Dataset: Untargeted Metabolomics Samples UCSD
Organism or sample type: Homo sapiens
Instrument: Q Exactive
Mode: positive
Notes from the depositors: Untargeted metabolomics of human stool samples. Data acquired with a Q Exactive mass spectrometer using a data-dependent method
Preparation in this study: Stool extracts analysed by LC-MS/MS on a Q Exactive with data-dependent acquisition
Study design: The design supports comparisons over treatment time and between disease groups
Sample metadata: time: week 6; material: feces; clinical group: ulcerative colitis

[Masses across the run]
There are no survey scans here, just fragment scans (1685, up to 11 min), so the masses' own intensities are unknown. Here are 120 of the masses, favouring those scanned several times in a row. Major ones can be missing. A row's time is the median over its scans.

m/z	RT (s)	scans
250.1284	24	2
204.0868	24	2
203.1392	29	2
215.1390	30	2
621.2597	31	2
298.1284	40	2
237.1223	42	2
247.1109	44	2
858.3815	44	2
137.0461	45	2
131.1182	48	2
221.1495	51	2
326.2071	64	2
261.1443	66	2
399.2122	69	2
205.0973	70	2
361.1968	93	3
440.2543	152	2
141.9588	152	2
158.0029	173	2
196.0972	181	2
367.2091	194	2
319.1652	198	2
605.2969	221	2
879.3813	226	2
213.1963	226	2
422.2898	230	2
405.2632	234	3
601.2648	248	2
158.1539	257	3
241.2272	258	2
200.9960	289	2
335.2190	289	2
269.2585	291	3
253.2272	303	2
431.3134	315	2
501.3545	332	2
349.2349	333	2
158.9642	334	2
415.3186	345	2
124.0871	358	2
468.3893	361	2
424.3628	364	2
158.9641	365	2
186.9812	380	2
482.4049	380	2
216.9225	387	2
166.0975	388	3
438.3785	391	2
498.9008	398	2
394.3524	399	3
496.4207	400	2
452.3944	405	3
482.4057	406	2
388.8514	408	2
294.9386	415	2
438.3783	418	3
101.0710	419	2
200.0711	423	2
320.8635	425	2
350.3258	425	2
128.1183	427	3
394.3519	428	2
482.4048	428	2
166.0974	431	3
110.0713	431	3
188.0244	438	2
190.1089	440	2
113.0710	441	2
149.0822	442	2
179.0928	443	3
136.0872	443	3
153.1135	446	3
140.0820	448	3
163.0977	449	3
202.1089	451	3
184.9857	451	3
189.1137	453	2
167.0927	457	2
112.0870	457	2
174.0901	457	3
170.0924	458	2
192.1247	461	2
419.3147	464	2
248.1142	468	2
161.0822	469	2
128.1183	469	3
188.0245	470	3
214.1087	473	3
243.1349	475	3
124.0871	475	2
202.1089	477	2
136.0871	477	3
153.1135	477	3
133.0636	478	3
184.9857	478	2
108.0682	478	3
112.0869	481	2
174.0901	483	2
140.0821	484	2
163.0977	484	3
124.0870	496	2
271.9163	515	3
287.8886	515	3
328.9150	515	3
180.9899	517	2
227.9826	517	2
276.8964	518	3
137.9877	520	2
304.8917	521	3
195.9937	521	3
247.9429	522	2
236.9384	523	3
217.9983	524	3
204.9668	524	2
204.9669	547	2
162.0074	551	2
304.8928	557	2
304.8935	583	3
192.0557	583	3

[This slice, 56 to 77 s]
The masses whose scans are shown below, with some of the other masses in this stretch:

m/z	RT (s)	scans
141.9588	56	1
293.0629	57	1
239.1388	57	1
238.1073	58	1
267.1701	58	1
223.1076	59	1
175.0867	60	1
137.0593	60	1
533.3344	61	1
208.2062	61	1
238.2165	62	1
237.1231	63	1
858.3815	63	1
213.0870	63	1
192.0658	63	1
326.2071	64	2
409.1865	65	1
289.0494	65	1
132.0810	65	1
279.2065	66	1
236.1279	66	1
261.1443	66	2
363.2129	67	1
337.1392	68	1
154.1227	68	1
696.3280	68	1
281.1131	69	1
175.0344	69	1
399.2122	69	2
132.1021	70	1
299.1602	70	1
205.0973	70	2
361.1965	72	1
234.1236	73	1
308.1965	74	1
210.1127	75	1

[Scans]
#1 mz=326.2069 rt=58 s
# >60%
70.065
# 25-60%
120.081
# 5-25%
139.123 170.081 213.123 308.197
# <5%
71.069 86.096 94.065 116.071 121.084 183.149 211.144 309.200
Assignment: Assigned ions: 308.197 C16H26N3O3+, 170.081 C8H12NO3+, 120.081 C8H10N+, 70.065 C4H8N+. Ion C16H28N3O4+, likely [M+H]+ of C16H27N3O4; structure open.
Structure candidates for C16H27N3O4 [M+H]+, most likely first: Ile-Pro-Pro, CCC(C)C(N)C(=O)N1CCCC1C(=O)N1CCCC1C(=O)O, p=0.18; Leu-Pro-Pro, CC(C)CC(N)C(=O)N1CCCC1C(=O)N1CCCC1C(=O)O, p=0.11; Pro-Ile-Pro, CCC(C)C(NC(=O)C1CCCN1)C(=O)N1CCCC1C(=O)O, p=0.03; something else, p=0.68

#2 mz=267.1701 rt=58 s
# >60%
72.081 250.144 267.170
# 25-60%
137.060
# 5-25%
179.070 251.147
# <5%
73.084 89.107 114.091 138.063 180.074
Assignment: Assigned ions: 250.144 C14H20NO3+, 72.081 C4H10N+. The ion is C14H23N2O3+. Likely class: Phenols.

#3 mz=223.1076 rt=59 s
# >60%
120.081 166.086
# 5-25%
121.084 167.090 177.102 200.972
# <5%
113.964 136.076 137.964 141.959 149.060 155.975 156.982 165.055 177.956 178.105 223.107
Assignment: [M+H]+ of Glycyl-L-phenylalanine (C11H14N2O3); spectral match. NCC(=O)NC(Cc1ccccc1)C(=O)O Regioisomers cannot be ruled out by MS2.

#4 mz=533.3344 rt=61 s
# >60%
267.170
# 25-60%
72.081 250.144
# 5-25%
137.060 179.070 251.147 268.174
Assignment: Assigned product ions: 267.170 C14H23N2O3+, 250.144 C14H20NO3+, 72.081 C4H10N+. The ion is C28H45N4O6+.

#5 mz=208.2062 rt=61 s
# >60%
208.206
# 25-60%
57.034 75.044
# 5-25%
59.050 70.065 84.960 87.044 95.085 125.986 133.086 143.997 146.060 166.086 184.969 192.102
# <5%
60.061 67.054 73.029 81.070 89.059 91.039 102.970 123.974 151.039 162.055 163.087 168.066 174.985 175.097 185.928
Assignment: Small ions: 95.085 C7H11+, 81.070 C6H9+, 70.065 C4H8N+, 67.054 C5H7+. Possible markers: 70.065 (proline immonium).

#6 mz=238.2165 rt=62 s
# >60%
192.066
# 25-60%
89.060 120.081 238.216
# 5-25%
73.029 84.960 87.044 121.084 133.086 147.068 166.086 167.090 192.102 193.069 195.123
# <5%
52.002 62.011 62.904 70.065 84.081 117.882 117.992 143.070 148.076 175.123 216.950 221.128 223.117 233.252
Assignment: Not annotated.

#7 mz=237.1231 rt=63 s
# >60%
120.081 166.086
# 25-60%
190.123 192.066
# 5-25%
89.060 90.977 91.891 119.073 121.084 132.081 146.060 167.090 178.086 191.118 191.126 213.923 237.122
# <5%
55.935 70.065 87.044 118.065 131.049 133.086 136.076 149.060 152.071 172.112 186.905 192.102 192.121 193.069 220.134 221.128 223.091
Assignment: Assigned product ions: 192.066 C10H10NO3+, 166.086 C9H12NO2+, 120.081 C8H10N+. The ion is C12H17N2O3+. Likely class: Carboxylic acids and derivatives.
Structure candidates for C12H16N2O3 [M+H]+, most likely first: Ala-phe, CC(N)C(=O)NC(Cc1ccccc1)C(=O)O, p=0.29; 2-(ethylcarbamoylamino)-3-phenylpropanoic acid, CCNC(=O)NC(Cc1ccccc1)C(=O)O, p=0.08; beta-Ala-Phe, NCCC(=O)NC(Cc1ccccc1)C(=O)O, p=0.03; something else, p=0.60

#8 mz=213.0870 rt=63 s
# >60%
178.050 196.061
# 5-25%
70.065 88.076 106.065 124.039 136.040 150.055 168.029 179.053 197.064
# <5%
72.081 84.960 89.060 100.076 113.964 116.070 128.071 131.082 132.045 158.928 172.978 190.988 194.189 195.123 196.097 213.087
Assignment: Assigned ions: 196.061 C9H10NO4+, 178.050 C9H8NO3+, 150.055 C8H8NO2+, 106.065 C7H8N+, 88.076 C4H10NO+, 70.065 C4H8N+. Ion C9H13N2O4+, likely [M+NH4]+ of C9H9NO4; structure open.

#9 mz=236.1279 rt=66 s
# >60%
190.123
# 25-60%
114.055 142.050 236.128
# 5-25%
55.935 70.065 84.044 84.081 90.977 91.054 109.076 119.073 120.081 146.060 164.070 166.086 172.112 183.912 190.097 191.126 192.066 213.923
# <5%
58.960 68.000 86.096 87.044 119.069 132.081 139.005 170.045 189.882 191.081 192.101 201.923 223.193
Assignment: Ion C13H18NO3+, likely [M+H]+ of C13H17NO3; structure open. Likely class: Carboxylic acids and derivatives.

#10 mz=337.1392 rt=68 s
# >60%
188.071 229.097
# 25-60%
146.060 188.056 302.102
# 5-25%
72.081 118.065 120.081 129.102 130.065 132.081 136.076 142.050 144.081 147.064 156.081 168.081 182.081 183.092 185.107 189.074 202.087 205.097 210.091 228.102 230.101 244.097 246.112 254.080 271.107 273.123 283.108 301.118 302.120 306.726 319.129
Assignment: Ion C16H21N2O6+, likely [M+H]+ of C16H20N2O6; structure open.
Structure candidates for C16H20N2O6 [M+H]+, most likely first: NC(Cc1cn(C2OCC(O)C(O)C2O)c2ccccc12)C(=O)O, p=0.08; NC(Cc1c(C2OCC(O)C(O)C2O)[nH]c2ccccc12)C(=O)O, p=0.08; NC(Cc1cn(C2OC(CO)C(O)C2O)c2ccccc12)C(=O)O (in silico), p=0.05; O=C(O)C1Cc2c([nH]c3ccccc23)C(C(O)C(O)C(O)CO)N1, p=0.05; something else, p=0.74

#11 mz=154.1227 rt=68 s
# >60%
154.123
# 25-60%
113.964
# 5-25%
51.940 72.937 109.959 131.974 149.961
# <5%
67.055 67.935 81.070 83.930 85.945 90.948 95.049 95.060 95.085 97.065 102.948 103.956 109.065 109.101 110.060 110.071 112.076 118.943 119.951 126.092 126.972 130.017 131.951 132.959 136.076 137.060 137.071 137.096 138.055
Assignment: Ion formula probably C9H16NO+. This scan alone may not settle the call.

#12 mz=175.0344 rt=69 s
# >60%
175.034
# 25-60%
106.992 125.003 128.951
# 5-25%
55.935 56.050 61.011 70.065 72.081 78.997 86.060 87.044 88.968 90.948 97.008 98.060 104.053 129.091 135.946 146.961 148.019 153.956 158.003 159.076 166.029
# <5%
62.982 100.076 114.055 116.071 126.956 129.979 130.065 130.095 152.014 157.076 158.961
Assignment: Unknown.

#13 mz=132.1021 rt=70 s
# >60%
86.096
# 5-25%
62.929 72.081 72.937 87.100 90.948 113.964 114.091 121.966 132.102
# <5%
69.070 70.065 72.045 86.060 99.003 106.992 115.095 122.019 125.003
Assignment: Fragments: 114.091 C6H12NO+, 86.096 C5H12N+, 72.081 C4H10N+. Ion C6H14NO2+, likely [M+H]+ of C6H13NO2; structure open. Likely class: Carboxylic acids and derivatives.
Structure candidates for C6H13NO2 [M+H]+, most likely first: Leucine, CC(C)CC(N)C(=O)O, p=0.28; Isoleucine, CCC(C)C(N)C(=O)O, p=0.12; Norleucine, CCCCC(N)C(=O)O, p=0.05; something else, p=0.55

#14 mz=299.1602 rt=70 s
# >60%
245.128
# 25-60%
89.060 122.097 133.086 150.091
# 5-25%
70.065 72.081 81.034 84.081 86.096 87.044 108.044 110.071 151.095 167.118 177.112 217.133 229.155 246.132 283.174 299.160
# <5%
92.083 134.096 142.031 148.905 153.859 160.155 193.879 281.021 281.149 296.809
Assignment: Fragment formulas: 245.128 C14H17N2O2+, 217.133 C13H17N2O+, 150.091 C9H12NO+, 133.086 C6H13O3+, 122.097 C8H12N+, 89.060 C4H9O2+. Ion formula probably C14H23N2O5+.

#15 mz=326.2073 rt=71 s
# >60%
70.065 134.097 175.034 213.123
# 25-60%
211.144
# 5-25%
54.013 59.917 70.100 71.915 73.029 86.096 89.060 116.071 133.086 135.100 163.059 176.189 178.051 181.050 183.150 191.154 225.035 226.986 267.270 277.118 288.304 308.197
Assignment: Mass differences fit H2O to 308.197. Assigned ions: 213.123 C10H17N2O3+, 134.097 C9H12N+, 70.065 C4H8N+. [M+H]+ of C16H27N3O4; a weak lead is Ile-Pro-Pro, CCC(C)C(N)C(=O)N1CCCC1C(=O)N1CCCC1C(=O)O or something close to it.
Structure candidates for C16H27N3O4 [M+H]+, most likely first: Ile-Pro-Pro, CCC(C)C(N)C(=O)N1CCCC1C(=O)N1CCCC1C(=O)O, p=0.35; Leu-Pro-Pro, CC(C)CC(N)C(=O)N1CCCC1C(=O)N1CCCC1C(=O)O, p=0.30; something else, p=0.35

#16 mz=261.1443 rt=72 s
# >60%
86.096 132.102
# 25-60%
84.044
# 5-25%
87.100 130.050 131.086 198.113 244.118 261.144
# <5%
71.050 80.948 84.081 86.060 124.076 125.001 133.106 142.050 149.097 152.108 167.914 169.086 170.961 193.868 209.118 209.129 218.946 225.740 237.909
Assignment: Peaks explained: 132.102 C6H14NO2+, 86.096 C5H12N+. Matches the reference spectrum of gamma-Glutamylleucine. Formula C11H20N2O5, ion [M+H]+, structure C(=O)(O)C(N)CCC(O)=NC(CC(C)C)C(=O)O. Stereochemistry is not determined. Compound class: Organic acids and derivatives > Carboxylic acids and derivatives.

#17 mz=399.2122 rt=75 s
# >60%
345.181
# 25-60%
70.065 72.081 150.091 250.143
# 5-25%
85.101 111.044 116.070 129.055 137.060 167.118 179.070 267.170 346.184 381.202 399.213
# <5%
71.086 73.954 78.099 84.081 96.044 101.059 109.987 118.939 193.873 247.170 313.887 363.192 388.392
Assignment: Fragments: 345.181 C19H25N2O4+, 150.091 C9H12NO+. Formula C19H30N2O7 ([M+H]+), rings plus double bonds: 6. No structure assigned.

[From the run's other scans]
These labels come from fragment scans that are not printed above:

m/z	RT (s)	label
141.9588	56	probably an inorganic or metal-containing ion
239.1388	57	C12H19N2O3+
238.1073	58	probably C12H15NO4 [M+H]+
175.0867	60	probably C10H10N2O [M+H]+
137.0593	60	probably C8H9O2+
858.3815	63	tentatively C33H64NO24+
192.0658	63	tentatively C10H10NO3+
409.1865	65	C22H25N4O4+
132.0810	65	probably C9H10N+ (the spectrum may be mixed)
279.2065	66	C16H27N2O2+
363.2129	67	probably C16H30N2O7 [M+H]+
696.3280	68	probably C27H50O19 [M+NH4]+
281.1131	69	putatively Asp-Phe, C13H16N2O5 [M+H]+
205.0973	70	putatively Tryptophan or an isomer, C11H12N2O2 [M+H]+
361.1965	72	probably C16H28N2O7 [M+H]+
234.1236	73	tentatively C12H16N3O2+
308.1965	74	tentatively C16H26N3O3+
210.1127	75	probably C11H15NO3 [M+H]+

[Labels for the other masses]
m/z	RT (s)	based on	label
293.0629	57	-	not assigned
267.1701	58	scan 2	C14H23N2O3+
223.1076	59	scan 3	putatively Glycyl-L-phenylalanine, C11H14N2O3 [M+H]+
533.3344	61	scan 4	C28H45N4O6+
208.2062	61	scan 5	not assigned
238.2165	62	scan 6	not assigned
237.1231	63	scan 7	C12H17N2O3+
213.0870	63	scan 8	probably C9H9NO4 [M+NH4]+
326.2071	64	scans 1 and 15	tentatively Ile-Pro-Pro or an isomer, C16H27N3O4 [M+H]+
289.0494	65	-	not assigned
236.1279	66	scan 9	probably C13H17NO3 [M+H]+
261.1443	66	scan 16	putatively gamma-Glutamylleucine or an isomer, C11H20N2O5 [M+H]+
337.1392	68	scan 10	probably C16H20N2O6 [M+H]+
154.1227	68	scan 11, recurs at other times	tentatively C9H16NO+ (perhaps background, or a peak's tail)
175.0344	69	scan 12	not assigned
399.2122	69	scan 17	probably C19H30N2O7 [M+H]+
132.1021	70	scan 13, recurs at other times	probably C6H13NO2 [M+H]+ (perhaps background, or a peak's tail)
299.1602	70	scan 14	tentatively C14H23N2O5+